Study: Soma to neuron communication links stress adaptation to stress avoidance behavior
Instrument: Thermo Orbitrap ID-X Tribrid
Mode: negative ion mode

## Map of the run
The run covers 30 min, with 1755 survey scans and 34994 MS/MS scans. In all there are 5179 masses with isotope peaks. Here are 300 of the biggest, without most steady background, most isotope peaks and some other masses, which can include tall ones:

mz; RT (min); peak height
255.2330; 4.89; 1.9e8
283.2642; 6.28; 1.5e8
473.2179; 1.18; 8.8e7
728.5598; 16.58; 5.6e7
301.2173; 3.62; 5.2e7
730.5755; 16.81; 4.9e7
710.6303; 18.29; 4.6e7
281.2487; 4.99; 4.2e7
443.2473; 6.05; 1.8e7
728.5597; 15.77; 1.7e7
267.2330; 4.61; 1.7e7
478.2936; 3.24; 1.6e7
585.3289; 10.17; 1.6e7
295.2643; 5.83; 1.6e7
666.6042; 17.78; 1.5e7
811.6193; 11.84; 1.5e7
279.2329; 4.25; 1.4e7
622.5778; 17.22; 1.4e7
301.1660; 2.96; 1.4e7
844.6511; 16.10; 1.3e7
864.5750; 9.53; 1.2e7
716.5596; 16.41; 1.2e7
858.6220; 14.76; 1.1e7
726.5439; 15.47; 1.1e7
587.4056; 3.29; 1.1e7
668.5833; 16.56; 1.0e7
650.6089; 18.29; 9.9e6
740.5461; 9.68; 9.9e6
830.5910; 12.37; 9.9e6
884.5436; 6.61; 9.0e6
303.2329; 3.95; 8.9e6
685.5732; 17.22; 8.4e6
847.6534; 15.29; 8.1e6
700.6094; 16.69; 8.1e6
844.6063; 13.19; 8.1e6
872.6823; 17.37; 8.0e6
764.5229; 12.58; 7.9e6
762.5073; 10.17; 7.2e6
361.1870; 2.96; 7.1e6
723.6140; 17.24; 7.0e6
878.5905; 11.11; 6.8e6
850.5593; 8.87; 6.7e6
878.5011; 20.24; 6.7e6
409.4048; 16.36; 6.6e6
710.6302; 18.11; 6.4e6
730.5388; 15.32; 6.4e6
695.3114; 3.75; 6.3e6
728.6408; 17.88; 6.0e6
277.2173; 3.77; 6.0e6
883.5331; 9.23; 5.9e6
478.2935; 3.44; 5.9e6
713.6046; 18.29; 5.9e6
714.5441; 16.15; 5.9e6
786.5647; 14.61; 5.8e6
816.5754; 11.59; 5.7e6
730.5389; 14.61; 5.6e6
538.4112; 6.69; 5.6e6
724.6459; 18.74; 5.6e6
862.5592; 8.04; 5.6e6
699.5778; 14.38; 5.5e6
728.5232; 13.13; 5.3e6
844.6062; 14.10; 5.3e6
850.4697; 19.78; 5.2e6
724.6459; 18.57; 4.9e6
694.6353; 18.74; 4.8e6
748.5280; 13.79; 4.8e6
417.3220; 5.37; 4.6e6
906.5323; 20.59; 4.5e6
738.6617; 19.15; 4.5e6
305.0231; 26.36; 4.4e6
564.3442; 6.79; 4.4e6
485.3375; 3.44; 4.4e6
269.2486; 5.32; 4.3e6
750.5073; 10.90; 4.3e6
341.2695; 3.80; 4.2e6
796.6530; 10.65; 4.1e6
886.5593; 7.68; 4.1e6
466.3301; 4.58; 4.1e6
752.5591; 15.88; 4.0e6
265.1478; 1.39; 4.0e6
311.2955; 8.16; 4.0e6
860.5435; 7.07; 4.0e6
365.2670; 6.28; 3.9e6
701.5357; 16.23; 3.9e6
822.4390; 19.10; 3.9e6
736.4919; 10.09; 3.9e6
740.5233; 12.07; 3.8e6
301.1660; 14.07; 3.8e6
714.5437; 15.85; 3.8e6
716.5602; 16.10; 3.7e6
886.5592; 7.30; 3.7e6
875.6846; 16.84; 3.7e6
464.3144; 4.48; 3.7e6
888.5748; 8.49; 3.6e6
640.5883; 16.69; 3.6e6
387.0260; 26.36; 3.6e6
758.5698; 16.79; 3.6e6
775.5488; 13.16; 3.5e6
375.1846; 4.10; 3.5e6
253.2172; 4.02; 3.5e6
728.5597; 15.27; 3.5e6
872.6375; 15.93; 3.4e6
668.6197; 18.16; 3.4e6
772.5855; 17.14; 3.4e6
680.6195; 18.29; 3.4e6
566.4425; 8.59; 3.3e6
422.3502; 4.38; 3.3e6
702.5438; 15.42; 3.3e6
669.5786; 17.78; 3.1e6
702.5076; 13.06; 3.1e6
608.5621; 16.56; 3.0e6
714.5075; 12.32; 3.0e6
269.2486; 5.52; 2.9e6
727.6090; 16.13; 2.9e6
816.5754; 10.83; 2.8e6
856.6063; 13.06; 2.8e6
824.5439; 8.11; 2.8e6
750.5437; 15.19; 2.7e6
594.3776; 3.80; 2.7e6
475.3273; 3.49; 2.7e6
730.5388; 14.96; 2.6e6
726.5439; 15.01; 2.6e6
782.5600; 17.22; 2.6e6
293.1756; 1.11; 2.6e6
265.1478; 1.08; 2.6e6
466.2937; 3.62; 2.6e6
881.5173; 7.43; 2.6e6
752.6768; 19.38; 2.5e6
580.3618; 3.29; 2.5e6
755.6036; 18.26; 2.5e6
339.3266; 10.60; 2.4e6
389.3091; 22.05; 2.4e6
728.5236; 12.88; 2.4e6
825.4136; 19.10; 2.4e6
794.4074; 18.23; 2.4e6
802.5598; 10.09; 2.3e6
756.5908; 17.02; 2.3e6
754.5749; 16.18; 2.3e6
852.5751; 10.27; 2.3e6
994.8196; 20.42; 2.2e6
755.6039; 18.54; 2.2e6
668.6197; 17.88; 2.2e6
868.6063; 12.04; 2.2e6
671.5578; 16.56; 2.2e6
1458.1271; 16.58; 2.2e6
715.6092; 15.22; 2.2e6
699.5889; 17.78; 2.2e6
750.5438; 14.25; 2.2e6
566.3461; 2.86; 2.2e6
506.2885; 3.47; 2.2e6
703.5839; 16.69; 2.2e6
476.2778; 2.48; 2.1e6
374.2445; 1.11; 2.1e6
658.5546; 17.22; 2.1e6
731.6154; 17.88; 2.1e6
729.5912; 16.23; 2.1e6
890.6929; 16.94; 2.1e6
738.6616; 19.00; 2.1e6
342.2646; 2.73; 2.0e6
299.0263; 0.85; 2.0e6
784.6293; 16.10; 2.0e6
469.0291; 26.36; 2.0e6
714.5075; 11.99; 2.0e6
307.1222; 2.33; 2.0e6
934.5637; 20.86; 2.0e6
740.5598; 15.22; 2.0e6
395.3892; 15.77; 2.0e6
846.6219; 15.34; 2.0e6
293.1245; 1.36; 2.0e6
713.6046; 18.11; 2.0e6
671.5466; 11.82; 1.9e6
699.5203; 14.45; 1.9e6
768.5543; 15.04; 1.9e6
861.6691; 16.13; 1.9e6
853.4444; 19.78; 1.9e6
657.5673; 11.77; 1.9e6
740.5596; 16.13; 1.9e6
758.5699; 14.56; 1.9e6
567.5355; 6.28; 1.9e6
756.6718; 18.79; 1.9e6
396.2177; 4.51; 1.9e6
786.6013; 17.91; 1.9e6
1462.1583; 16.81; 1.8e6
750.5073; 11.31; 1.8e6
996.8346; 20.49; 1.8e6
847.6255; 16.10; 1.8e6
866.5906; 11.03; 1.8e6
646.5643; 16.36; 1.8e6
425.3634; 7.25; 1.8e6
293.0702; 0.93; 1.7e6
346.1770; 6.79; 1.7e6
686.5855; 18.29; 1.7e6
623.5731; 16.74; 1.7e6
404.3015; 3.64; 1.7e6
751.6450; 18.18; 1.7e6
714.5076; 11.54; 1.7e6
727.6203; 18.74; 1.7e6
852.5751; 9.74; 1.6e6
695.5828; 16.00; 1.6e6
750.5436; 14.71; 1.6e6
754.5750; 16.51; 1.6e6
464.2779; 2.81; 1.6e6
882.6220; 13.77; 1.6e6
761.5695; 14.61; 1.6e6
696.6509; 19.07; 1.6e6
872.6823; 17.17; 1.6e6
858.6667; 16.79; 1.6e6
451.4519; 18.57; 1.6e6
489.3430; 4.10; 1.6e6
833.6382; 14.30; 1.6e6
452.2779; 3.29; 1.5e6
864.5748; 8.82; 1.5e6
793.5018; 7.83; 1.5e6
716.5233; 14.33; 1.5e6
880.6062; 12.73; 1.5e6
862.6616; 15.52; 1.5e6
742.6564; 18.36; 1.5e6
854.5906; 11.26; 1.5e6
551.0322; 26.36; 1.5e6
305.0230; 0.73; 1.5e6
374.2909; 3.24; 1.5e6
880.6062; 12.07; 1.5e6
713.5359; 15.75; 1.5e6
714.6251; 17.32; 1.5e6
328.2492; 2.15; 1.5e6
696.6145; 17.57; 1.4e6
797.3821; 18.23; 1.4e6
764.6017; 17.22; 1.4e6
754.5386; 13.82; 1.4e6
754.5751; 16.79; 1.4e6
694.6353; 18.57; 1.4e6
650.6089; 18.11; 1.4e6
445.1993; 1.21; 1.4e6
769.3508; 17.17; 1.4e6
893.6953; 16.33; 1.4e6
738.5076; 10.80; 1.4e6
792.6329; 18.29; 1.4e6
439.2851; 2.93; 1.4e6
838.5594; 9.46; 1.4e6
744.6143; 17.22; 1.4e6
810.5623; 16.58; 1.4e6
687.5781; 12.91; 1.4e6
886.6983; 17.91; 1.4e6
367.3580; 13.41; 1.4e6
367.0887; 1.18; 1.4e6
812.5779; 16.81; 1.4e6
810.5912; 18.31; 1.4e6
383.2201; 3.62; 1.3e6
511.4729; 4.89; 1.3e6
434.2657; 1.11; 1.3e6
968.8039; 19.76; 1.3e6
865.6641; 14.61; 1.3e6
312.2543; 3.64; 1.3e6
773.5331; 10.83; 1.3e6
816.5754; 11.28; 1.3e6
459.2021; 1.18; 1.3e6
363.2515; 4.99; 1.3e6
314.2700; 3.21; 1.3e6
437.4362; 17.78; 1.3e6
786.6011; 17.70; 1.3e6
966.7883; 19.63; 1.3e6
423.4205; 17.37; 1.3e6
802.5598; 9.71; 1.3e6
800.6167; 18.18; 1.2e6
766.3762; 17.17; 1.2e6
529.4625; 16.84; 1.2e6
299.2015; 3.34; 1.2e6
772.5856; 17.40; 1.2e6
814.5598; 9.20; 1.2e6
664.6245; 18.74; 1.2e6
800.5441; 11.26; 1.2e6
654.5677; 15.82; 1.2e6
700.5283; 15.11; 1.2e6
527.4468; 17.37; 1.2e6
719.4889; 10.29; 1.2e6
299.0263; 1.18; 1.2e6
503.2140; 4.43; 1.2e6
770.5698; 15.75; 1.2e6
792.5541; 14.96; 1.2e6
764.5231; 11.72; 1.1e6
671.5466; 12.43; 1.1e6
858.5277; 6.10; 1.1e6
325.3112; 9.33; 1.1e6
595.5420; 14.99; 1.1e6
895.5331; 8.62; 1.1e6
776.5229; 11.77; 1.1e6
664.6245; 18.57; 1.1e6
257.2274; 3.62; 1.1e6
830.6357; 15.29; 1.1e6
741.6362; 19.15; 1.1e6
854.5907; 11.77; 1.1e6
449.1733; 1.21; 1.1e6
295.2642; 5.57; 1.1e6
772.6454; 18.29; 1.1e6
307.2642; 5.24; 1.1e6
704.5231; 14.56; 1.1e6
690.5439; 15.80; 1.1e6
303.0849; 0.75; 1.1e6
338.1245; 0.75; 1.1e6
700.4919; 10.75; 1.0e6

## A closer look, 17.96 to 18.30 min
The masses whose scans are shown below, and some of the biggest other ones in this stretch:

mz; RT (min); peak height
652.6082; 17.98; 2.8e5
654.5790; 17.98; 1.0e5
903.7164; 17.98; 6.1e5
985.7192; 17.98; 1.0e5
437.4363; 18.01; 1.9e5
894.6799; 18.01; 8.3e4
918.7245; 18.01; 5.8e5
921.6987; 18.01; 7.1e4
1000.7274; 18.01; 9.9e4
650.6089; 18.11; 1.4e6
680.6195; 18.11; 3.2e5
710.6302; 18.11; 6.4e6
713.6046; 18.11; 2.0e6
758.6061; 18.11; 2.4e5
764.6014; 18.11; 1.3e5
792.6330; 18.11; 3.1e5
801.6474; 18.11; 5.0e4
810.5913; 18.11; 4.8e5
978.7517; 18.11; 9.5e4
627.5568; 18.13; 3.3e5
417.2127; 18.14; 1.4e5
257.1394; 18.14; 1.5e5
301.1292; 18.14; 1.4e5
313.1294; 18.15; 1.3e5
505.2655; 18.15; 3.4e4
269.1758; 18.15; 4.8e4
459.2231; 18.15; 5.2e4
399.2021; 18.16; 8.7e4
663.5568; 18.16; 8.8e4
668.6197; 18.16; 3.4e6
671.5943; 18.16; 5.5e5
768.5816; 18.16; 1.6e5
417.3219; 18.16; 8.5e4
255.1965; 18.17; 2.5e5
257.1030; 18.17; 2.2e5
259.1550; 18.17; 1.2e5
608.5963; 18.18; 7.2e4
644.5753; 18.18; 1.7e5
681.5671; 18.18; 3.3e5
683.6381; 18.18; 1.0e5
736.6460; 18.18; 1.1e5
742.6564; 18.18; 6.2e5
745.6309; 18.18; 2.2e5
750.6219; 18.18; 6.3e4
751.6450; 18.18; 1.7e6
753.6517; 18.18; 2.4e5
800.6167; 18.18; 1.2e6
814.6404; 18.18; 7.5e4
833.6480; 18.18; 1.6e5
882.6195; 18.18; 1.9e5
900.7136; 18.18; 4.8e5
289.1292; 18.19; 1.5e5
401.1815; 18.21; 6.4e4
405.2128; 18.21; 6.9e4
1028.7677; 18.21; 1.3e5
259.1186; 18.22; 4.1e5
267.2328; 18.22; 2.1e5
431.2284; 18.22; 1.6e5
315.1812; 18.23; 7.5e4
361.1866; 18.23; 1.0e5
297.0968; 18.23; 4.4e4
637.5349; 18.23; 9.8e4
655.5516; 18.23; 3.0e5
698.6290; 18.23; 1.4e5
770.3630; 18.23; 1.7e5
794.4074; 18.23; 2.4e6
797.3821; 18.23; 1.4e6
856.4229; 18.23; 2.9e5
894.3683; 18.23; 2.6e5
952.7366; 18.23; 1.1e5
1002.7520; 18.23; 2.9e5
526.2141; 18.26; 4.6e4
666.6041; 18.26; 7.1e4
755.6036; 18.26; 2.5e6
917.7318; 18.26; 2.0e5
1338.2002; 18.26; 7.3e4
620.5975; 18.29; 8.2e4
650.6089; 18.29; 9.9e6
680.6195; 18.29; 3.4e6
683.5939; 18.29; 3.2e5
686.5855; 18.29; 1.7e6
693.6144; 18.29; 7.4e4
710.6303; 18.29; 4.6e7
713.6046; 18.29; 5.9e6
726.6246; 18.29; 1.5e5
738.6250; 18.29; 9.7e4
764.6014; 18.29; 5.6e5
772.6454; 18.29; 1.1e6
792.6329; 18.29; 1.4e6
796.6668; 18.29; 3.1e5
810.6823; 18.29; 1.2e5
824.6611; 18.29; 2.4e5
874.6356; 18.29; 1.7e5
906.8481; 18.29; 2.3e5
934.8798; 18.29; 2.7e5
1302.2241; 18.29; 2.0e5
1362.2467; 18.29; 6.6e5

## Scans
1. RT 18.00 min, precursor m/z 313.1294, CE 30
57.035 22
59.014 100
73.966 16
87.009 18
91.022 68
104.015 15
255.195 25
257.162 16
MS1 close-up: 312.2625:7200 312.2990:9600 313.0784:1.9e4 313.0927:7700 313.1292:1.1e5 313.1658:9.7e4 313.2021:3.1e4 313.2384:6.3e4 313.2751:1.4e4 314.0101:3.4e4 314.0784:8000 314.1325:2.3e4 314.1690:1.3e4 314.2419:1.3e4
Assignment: Composition C15H21O7-; not identified further. Another ion of the same compound would help confirm this. Confidence 0.93.
Fragment ions:
57.035 C3H5O-
59.014 C2H3O2-
87.009 C3H3O3-

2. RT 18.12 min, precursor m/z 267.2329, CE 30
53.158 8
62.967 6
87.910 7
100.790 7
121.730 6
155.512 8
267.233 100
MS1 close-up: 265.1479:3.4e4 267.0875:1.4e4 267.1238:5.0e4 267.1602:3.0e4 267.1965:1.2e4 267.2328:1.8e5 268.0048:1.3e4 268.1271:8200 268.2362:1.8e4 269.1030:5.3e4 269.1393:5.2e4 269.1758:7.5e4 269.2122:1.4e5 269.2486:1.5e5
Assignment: Ion formula probably C17H31O2-. This scan alone may not settle the call.

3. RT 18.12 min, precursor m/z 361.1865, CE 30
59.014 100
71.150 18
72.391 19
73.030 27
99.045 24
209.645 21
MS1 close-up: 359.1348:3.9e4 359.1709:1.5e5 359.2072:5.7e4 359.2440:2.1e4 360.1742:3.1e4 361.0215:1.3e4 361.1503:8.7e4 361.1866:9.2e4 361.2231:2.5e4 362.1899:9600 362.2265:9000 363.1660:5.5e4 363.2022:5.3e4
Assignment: Composition C17H29O8-; not identified further. Confidence 0.98. The spectrum may be mixed.
Fragment ions:
59.014 C2H3O2-
73.030 C3H5O2-
99.045 C5H7O2-

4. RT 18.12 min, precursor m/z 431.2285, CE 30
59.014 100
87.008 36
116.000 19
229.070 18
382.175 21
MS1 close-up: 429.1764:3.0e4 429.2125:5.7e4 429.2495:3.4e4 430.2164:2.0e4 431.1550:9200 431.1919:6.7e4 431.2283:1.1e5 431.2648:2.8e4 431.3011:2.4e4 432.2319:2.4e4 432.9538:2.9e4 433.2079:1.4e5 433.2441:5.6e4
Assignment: Composition C21H35O9-; not identified further. This scan alone may not settle the call. Confidence 0.98. The spectrum may be mixed.
Fragment ions:
59.014 C2H3O2-
87.008 C3H3O3-

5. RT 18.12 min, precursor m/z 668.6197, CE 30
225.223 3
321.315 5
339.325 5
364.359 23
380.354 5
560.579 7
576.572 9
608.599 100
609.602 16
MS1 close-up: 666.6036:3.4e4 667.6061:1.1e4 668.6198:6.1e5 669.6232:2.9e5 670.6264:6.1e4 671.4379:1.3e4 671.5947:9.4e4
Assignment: [M+CH3COO]- of Cer 39:0;O2, C39H79NO3. Confidence 0.97.
Fragment ions:
321.315 C22H41O-
364.359 C24H46NO-
380.354 C24H46NO2-
560.579 C38H74NO-
576.572 C38H74NO2-
608.599 C39H78NO3-

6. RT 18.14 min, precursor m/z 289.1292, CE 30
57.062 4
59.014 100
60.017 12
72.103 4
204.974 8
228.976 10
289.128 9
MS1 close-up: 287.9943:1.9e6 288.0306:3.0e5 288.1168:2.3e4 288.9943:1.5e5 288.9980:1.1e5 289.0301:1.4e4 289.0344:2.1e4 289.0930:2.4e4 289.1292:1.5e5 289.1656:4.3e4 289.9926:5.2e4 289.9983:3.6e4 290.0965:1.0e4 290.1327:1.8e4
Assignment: Ion formula probably C13H21O7-. This scan alone may not settle the call. Confidence 0.79. The spectrum may be mixed.
Fragment ions:
59.014 C2H3O2-
289.128 C13H21O7- precursor

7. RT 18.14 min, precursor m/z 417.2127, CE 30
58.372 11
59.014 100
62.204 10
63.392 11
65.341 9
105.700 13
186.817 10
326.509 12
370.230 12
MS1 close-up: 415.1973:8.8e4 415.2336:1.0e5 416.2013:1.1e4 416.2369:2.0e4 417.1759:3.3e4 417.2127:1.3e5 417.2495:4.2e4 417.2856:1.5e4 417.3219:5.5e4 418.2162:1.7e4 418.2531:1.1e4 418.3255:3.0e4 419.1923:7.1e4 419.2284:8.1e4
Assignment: Ion formula probably C20H33O9-. Confidence 0.64. The spectrum may be mixed.
Fragment ions:
59.014 C2H3O2-

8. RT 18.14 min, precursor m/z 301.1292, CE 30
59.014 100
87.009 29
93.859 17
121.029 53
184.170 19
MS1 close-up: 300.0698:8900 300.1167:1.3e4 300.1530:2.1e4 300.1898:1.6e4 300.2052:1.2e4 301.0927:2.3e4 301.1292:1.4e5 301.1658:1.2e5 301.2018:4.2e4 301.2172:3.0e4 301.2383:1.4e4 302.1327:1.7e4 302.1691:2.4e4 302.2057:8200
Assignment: Ion formula probably C14H21O7-. Confidence 0.68. The spectrum may be mixed.
Fragment ions:
59.014 C2H3O2-
87.009 C3H3O3-
121.029 C7H5O2-

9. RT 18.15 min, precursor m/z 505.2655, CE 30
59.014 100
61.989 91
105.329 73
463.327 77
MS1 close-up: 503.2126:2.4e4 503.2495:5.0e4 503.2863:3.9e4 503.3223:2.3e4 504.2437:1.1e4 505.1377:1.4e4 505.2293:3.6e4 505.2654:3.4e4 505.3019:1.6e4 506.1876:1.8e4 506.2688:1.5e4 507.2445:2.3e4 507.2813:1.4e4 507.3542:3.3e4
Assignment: Ion formula probably C24H41O11-. Another ion of the same compound would help confirm this. Some main peaks are unassigned, so the spectrum may be mixed. The spectrum may be mixed.

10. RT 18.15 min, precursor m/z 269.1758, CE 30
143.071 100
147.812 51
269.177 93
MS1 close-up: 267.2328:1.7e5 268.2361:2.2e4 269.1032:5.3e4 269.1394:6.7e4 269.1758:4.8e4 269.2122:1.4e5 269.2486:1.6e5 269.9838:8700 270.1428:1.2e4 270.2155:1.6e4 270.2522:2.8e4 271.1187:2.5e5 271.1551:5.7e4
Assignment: Ion formula probably C15H25O4-. This scan alone may not settle the call. Confidence 0.84. The spectrum may be mixed.
Fragment ions:
143.071 C7H11O3-
269.177 C15H25O4- precursor

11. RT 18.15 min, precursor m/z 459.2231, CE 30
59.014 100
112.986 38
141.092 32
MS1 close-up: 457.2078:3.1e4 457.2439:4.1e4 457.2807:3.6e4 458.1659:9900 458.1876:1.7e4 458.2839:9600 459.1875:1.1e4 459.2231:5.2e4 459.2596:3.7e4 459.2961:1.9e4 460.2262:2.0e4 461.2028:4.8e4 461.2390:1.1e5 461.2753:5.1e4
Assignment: Ion formula probably C22H35O10-. This scan alone may not settle the call. Confidence 0.85. The spectrum may be mixed.
Fragment ions:
59.014 C2H3O2-
141.092 C8H13O2-

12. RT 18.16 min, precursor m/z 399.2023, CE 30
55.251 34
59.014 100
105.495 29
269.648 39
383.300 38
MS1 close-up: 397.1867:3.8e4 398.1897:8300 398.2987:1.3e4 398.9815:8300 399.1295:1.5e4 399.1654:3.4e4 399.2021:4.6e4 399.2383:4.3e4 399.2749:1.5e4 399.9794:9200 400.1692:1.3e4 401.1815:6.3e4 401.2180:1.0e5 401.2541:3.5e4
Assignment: Ion formula probably C20H31O8-. Some main peaks are unassigned, so the spectrum may be mixed. The spectrum may be mixed.

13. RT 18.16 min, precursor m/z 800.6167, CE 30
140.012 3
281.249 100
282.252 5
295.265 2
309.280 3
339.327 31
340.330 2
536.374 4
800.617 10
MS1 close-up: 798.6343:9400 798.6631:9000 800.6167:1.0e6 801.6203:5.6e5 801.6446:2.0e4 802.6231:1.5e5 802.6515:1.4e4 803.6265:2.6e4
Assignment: [M-H]- of PE 18:1_22:0, C45H88NO8P (rule-based lipid annotation).
Fragment ions:
281.249 C18H33O2-
339.327 C22H43O2-
800.617 C45H87NO8P- precursor

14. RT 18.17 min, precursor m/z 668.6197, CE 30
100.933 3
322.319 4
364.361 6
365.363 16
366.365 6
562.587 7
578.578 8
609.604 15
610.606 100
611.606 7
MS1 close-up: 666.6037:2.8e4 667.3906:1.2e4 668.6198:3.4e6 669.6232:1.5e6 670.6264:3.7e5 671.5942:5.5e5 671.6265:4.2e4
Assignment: Reads as inorganic or metal-containing ion. Confidence 0.80.

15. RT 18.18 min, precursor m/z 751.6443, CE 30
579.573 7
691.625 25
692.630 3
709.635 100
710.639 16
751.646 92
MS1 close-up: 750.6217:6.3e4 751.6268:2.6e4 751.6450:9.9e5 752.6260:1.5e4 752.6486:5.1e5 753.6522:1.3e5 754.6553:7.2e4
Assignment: Composition C46H87O7-; not identified further. Confidence 0.96.
Fragment ions:
579.573 C38H75O3-
691.625 C44H83O5-
709.635 C44H85O6-
751.646 C46H87O7- precursor

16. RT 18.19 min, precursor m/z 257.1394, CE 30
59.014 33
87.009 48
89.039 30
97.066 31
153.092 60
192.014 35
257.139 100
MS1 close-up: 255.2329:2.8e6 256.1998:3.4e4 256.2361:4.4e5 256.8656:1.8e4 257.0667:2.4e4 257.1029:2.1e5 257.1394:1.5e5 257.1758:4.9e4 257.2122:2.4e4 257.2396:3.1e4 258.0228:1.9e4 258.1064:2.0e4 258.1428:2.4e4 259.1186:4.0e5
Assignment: Ion formula probably C13H21O5-. Confidence 0.82. The spectrum may be mixed.
Fragment ions:
59.014 C2H3O2-
87.009 C3H3O3-
89.039 C7H5-
97.066 C6H9O-
153.092 C9H13O2-
257.139 C13H21O5- precursor

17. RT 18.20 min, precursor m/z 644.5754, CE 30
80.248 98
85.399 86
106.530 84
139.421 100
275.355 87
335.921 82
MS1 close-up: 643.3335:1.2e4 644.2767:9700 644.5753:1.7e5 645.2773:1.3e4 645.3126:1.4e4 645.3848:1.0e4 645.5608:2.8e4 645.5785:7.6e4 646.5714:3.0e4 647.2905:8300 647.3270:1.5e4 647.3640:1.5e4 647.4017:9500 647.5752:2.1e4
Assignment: Comes out with scan 5, and the two masses fit one molecule, C39H79NO3, as [M+CH3COO]- there and [M+Cl]- here. That would make the ion C39H79ClNO3-.

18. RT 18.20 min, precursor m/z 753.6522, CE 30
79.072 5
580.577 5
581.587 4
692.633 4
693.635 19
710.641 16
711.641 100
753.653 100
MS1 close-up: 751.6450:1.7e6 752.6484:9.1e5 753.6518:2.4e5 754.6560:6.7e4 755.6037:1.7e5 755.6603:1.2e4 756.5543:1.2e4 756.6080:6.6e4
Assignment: Ion formula probably C46H87O7-. The selected precursor is its M+2 isotope peak.

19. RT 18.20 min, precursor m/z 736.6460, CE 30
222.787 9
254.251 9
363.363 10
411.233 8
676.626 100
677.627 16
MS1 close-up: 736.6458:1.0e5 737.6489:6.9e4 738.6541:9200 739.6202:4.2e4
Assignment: Ion C45H86NO6-, likely [M+CH3COO]- of C43H83NO4; structure open. Confidence 0.97. Likely class: Fatty Acyls.
Fragment ions:
363.363 C25H47O-
676.626 C43H82NO4-

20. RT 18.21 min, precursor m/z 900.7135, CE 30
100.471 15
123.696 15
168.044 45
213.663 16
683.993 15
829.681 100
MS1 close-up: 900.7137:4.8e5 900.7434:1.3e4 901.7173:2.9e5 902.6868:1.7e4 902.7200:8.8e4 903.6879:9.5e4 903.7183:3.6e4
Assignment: Ion C51H98NO11-, likely [M+CH3COO]- of C49H95NO9; structure open. This scan alone may not settle the call. Confidence 0.91.
Fragment ions:
168.044 C8H8O4-•
829.681 C51H91NO7-•

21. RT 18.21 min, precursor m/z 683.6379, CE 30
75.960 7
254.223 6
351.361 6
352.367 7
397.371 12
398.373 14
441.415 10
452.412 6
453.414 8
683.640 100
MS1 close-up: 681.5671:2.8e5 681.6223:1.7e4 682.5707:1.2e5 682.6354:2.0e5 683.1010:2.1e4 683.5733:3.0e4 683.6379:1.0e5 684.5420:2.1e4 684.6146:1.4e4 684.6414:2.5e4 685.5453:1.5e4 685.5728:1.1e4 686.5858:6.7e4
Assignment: Composition C42H84NO5-; not identified further. The selected precursor is its M+1 isotope peak.

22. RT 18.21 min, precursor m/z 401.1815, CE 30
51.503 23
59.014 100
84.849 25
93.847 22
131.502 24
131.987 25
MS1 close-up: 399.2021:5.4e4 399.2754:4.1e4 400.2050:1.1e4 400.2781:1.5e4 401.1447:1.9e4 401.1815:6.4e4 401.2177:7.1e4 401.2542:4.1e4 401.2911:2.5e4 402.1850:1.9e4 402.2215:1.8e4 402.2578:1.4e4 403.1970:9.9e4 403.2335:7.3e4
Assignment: Ion formula probably C19H29O9-. This scan alone may not settle the call. Some main peaks are unassigned, so the spectrum may be mixed. The spectrum may be mixed.

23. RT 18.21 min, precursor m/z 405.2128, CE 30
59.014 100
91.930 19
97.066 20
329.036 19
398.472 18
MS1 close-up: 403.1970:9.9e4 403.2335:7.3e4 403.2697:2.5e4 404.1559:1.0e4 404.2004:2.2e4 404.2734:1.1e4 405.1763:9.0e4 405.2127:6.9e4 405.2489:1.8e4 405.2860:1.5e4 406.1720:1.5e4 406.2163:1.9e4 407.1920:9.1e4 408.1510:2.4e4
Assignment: Ion formula probably C19H33O9-. Confidence 0.78. The spectrum may be mixed.
Fragment ions:
59.014 C2H3O2-
97.066 C6H9O-

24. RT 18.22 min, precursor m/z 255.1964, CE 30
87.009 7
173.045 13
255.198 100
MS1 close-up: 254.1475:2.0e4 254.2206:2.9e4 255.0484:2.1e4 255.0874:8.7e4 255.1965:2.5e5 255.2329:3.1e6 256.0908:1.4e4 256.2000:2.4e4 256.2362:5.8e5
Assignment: Ion formula probably C15H27O3-. The spectrum may be mixed.

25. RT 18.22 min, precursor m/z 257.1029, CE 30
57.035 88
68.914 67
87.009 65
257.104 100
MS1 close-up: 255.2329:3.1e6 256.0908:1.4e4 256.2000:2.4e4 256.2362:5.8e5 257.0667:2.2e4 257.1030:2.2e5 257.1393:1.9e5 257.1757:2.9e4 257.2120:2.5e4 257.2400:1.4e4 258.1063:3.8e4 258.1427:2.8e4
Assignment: Composition C12H17O6-; not identified further. Confidence 0.90.
Fragment ions:
57.035 C3H5O-
87.009 C3H3O3-
257.104 C12H17O6- precursor

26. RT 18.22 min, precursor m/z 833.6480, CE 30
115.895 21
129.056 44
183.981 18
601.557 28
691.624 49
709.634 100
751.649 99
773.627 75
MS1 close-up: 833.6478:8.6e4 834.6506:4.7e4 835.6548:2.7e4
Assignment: Comes out with scan 15, and together they fit one molecule, C46H88O7, as [M-H]- there and [M-H+CH3COONa]- here. From this scan alone: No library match. No confident formula. Neutral losses: C2H4O2 to 773.627.

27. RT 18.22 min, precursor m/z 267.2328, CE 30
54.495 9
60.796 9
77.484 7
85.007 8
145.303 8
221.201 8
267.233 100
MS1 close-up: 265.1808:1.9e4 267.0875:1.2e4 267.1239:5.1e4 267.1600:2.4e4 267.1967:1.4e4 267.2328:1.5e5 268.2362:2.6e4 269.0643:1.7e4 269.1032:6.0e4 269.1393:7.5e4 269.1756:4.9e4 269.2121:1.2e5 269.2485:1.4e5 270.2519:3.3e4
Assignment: Ion formula probably C17H31O2-. This scan alone may not settle the call.

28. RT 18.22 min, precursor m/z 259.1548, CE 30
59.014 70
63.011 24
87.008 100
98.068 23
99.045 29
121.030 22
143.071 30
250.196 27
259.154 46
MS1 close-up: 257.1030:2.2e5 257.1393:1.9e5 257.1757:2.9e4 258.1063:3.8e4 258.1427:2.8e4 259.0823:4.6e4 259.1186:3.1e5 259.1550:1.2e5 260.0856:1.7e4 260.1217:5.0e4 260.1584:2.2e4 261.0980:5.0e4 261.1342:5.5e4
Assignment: Composition C13H23O5-; not identified further. Confidence 1.00.
Fragment ions:
59.014 C2H3O2-
87.008 C3H3O3-
99.045 C5H7O2-
121.030 C7H5O2-
143.071 C7H11O3-
259.154 C13H23O5- precursor

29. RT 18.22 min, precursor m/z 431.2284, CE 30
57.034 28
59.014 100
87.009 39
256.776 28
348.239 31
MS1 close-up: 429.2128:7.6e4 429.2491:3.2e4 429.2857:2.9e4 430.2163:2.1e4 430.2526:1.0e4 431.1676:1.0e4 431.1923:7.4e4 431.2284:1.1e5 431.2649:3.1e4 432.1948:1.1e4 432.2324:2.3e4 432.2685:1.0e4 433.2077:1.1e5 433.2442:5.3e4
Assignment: Composition C21H35O9-; not identified further. Confidence 0.93.
Fragment ions:
57.034 C3H5O-
59.014 C2H3O2-
87.009 C3H3O3-

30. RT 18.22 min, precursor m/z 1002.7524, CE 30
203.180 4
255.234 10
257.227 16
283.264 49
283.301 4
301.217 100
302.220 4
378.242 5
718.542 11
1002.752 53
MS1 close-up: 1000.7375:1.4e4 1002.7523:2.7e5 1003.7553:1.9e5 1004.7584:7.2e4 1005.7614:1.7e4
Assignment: Ion C59H105NO9P-, likely [M-H]- of C59H106NO9P; structure open. Confidence 0.99. Likely class: Glycerophospholipids.
Fragment ions:
255.234 C16H31O2-
257.227 C19H29-
283.264 C18H35O2-
301.217 C20H29O2-
378.242 C18H37NO5P-
1002.752 C59H105NO9P- precursor
Candidates for C59H106NO9P [M-H]-, with the chance of each:
0.28 CCC=CCC=CCC=CCC=CCC=CCCCC(=O)OC(COC(=O)CCCCCCCCCCCCCCCCC)COP(=O)(O)OCCNC(=O)CCCCCCCCCCCCCCC
0.13 CCC=CCC=CCC=CCC=CCC=CCCCC(=O)OCC(COP(=O)(O)OCCNC(=O)CCCCCCCCCCCCCCC)OC(=O)CCCCCCCCCCCCCCCCC
0.59 other

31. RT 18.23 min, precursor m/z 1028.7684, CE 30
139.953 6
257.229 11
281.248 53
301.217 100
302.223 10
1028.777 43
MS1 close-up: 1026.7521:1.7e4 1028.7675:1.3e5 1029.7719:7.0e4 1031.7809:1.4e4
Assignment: Ion C61H107NO9P-, likely [M-H]- of C61H108NO9P; structure open. Confidence 0.95. Likely class: Glycerophospholipids.
Fragment ions:
281.248 C18H33O2-
301.217 C20H29O2-
1028.777 C61H107NO9P- precursor

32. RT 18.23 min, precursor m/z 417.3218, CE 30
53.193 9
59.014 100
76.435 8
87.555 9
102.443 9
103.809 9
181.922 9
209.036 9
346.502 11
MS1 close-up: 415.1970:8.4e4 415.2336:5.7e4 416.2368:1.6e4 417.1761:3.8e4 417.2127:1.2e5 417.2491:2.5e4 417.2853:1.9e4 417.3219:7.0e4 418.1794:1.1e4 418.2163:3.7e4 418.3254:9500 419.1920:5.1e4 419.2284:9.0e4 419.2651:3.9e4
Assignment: Composition C23H45O6-; not identified further. Confidence 0.98. The spectrum may be mixed.
Fragment ions:
59.014 C2H3O2-

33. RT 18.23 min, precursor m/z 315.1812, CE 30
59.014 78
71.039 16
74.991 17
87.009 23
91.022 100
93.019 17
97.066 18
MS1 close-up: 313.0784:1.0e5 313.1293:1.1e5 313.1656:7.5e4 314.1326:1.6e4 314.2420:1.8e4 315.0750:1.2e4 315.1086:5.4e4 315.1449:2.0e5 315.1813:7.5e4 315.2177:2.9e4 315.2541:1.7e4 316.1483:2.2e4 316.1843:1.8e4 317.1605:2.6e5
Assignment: Ion formula probably C16H27O6-. This scan alone may not settle the call. Confidence 0.88. The spectrum may be mixed.
Fragment ions:
59.014 C2H3O2-
87.009 C3H3O3-
93.019 C2H5O4-
97.066 C6H9O-

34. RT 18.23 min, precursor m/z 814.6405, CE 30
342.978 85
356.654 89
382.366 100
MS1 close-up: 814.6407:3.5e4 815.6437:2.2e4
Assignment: Elutes with scan 15, and together they fit one molecule, C46H88O7, as [M-H]- there and [M+NO3]- here. So this ion is probably C46H88NO10-.

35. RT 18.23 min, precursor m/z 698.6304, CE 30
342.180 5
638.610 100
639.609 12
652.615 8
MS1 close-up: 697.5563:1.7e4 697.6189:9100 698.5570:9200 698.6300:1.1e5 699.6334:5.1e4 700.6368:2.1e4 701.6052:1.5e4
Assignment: Tentatively the lipid Cer 40:0;O3 (C40H81NO4, [M+CH3COO]-). This scan alone may not settle the call. Confidence 0.67.
Fragment ions:
638.610 C40H80NO4-

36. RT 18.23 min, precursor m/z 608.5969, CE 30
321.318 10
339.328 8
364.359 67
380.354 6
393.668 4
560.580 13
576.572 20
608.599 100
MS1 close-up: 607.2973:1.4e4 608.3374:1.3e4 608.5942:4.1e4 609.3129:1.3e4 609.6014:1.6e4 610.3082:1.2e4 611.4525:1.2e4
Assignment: Elutes with scan 5, and the two masses fit one molecule, C39H79NO3, as [M+CH3COO]- there and [M-H]- here. [M-H]- of Cer 39:0;O2, C39H79NO3. Confidence 0.95.
Fragment ions:
364.359 C24H46NO-
380.354 C24H46NO2-
576.572 C38H74NO2-
608.599 C39H78NO3- precursor

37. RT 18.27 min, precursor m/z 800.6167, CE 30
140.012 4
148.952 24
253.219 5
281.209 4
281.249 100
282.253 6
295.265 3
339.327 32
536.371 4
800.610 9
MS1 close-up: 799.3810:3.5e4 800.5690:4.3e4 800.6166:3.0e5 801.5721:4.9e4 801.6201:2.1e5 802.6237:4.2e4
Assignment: Fragments are those of a phosphatidylethanolamine. Mass fits PE 18:1_22:0, C45H88NO8P, as [M-H]-.
Fragment ions:
148.952 C2NO5P-•
281.249 C18H33O2-
339.327 C22H43O2-
536.371 C27H55NO7P-
800.610 C45H87NO8P- precursor

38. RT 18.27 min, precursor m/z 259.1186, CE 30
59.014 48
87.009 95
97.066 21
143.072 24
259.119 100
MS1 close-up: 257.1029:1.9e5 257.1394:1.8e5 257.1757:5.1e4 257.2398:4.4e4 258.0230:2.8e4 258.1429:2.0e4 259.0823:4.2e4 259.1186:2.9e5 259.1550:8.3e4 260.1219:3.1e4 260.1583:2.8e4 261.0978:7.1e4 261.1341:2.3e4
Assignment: Composition C12H19O6-; not identified further. Confidence 0.99.
Fragment ions:
59.014 C2H3O2-
87.009 C3H3O3-
97.066 C6H9O-
143.072 C7H11O3-
259.119 C12H19O6- precursor

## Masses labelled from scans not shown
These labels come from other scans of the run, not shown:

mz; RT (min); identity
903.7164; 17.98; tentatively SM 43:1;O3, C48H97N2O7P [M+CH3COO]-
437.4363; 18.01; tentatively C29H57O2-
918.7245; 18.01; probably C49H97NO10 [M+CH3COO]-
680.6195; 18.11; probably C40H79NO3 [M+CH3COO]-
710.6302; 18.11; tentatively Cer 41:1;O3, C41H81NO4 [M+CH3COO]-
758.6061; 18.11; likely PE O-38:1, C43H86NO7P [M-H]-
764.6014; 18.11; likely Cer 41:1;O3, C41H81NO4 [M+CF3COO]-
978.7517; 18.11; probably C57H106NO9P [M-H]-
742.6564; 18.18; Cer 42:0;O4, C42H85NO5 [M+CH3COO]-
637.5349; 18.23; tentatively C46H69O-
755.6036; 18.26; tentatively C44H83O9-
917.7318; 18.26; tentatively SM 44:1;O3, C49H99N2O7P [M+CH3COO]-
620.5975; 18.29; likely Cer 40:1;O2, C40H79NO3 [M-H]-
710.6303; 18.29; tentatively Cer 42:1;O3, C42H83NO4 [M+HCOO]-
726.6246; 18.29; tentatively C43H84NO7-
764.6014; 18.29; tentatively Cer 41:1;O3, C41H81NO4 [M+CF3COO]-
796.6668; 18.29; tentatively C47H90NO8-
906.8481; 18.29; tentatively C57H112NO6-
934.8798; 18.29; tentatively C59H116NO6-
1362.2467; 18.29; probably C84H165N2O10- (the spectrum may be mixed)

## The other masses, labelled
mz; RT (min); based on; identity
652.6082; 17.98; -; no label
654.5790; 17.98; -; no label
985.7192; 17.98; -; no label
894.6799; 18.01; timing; probably [M+Cl]- of the molecule that gives 918.7245 (C49H97NO10)
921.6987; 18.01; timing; probably [M+NO3]- of the molecule that gives 918.7245 (C49H97NO10)
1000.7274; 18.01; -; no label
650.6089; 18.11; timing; probably [M-H]- of the molecule that gives 764.6014 (likely Cer 41:1;O3)
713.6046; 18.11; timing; probably [M+NO3]- of the molecule that gives 764.6014 (likely Cer 41:1;O3)
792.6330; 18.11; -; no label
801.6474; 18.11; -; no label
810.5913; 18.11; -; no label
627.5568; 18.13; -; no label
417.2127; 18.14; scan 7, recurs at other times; tentatively C20H33O9- (the spectrum may be mixed) (perhaps background, or a peak's tail)
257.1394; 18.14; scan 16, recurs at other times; tentatively C13H21O5- (the spectrum may be mixed) (perhaps background, or a peak's tail)
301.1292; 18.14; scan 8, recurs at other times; tentatively C14H21O7- (the spectrum may be mixed) (perhaps background, or a peak's tail)
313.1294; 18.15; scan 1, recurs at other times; probably C15H21O7- (perhaps background, or a peak's tail)
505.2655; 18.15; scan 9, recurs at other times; tentatively C24H41O11- (the spectrum may be mixed) (perhaps background, or a peak's tail)
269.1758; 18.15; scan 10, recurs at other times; tentatively C15H25O4- (the spectrum may be mixed) (perhaps background, or a peak's tail)
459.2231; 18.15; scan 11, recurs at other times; tentatively C22H35O10- (the spectrum may be mixed) (perhaps background, or a peak's tail)
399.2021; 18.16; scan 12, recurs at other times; tentatively C20H31O8- (the spectrum may be mixed) (perhaps background, or a peak's tail)
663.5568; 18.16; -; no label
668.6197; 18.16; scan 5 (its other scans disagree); Cer 39:0;O2, C39H79NO3 [M+CH3COO]-
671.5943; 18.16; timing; probably [M+NO3]- of the molecule that gives 668.6197 (Cer 39:0;O2)
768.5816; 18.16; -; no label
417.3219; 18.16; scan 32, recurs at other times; C23H45O6- (the spectrum may be mixed) (perhaps background, or a peak's tail)
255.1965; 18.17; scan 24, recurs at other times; tentatively C15H27O3- (the spectrum may be mixed) (perhaps background, or a peak's tail)
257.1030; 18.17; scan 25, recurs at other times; C12H17O6- (perhaps background, or a peak's tail)
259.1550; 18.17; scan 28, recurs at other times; C13H23O5- (perhaps background, or a peak's tail)
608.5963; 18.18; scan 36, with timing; probably [M-H]- of the molecule that gives 668.6197 (Cer 39:0;O2)
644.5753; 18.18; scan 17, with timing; probably [M+Cl]- of the molecule that gives 668.6197 (Cer 39:0;O2)
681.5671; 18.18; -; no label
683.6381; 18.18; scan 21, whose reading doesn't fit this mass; no label
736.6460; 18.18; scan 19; probably C43H83NO4 [M+CH3COO]-
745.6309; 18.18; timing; probably [M+NO3]- of the molecule that gives 742.6564 (Cer 42:0;O4)
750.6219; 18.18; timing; probably [M-H+HCOONa]- of the molecule that gives 742.6564 (Cer 42:0;O4)
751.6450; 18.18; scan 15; C46H87O7-, which with 814.6404 and 833.6480 fits [M-H]- of C46H88O7
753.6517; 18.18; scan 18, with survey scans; probably an isotope peak of 751.6450
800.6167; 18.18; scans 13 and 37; PE 18:1_22:0, C45H88NO8P [M-H]-
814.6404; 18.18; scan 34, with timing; probably [M+NO3]- of the molecule that gives 751.6450 (C46H88O7)
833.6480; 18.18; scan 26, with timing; probably [M-H+CH3COONa]- of the molecule that gives 751.6450 (C46H88O7)
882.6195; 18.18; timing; probably [M-H+CH3COONa]- of the molecule that gives 800.6167 (PE 18:1_22:0)
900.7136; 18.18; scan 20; probably C49H95NO9 [M+CH3COO]-
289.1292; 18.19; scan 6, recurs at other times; tentatively C13H21O7- (the spectrum may be mixed) (perhaps background, or a peak's tail)
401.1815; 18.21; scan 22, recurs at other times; tentatively C19H29O9- (the spectrum may be mixed) (perhaps background, or a peak's tail)
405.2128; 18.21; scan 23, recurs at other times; tentatively C19H33O9- (the spectrum may be mixed) (perhaps background, or a peak's tail)
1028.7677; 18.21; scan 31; probably C61H108NO9P [M-H]-
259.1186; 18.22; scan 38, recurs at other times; C12H19O6- (perhaps background, or a peak's tail)
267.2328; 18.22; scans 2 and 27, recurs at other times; tentatively C17H31O2- (perhaps background, or a peak's tail)
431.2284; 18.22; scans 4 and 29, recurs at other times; probably C21H35O9- (the spectrum may be mixed) (perhaps background, or a peak's tail)
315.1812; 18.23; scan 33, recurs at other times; tentatively C16H27O6- (the spectrum may be mixed) (perhaps background, or a peak's tail)
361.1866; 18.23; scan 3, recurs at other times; C17H29O8- (the spectrum may be mixed) (perhaps background, or a peak's tail)
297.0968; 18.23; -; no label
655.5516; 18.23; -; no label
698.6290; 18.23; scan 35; tentatively Cer 40:0;O3, C40H81NO4 [M+CH3COO]-
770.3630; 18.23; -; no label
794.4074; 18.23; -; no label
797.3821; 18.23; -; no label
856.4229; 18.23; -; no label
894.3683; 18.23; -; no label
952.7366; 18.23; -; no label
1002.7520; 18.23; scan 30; probably C59H106NO9P [M-H]-
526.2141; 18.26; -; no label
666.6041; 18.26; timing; probably [M+HCOO]- of the molecule that gives 620.5975 (likely Cer 40:1;O2)
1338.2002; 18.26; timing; probably [M+Cl]- of the molecule that gives 1362.2467 (C82H162N2O8)
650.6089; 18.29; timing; probably [M-H]- of the molecule that gives 764.6014 (tentatively Cer 41:1;O3)
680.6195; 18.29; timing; probably [M-H]- of the molecule that gives 726.6246 (tentatively C42H83NO5)
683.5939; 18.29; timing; probably [M+NO3]- of the molecule that gives 620.5975 (likely Cer 40:1;O2)
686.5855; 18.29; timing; probably [M+Cl]- of the molecule that gives 764.6014 (tentatively Cer 41:1;O3)
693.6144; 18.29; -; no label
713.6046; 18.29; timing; probably [M+NO3]- of the molecule that gives 764.6014 (tentatively Cer 41:1;O3)
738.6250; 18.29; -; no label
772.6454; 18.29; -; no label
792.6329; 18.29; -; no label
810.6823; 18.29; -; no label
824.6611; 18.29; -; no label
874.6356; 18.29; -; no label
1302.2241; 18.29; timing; probably [2M-H]- of the molecule that gives 764.6014 (tentatively Cer 41:1;O3)

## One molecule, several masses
- At 18.01 min, 3 masses probably come from one molecule, C49H97NO10: 918.7245 [M+CH3COO]-, 894.6799 [M+Cl]- and 921.6987 [M+NO3]-.
- At 18.11 min, 3 masses probably come from one molecule, likely Cer 41:1;O3 (C41H81NO4): 764.6014 [M+CF3COO]-, 650.6089 [M-H]- and 713.6046 [M+NO3]-.
- At 18.16 min, 4 masses probably come from one molecule, Cer 39:0;O2 (C39H79NO3): 668.6197 [M+CH3COO]-, 608.5963 [M-H]-, 644.5753 [M+Cl]- and 671.5943 [M+NO3]-.
- At 18.18 min, 2 masses probably come from one molecule, PE 18:1_22:0 (C45H88NO8P): 800.6167 [M-H]- and 882.6195 [M-H+CH3COONa]-.
- At 18.18 min, 3 masses probably come from one molecule, Cer 42:0;O4 (C42H85NO5): 742.6564 [M+CH3COO]-, 745.6309 [M+NO3]- and 750.6219 [M-H+HCOONa]-.
- At 18.18 min, 3 masses probably come from one molecule, C46H88O7: 751.6450 [M-H]-, 814.6404 [M+NO3]- and 833.6480 [M-H+CH3COONa]-.
- At 18.29 min, 3 masses probably come from one molecule, likely Cer 40:1;O2 (C40H79NO3): 620.5975 [M-H]-, 666.6041 [M+HCOO]- and 683.5939 [M+NO3]-.
- At 18.29 min, 5 masses probably come from one molecule, tentatively Cer 41:1;O3 (C41H81NO4): 764.6014 [M+CF3COO]-, 650.6089 [M-H]-, 686.5855 [M+Cl]-, 713.6046 [M+NO3]- and 1302.2241 [2M-H]-.
- At 18.29 min, 2 masses probably come from one molecule, C82H162N2O8: 1362.2467 [M+CH3COO]- and 1338.2002 [M+Cl]-.
- At 18.29 min, 2 masses probably come from one molecule, C42H83NO5: 726.6246 [M+HCOO]- and 680.6195 [M-H]-.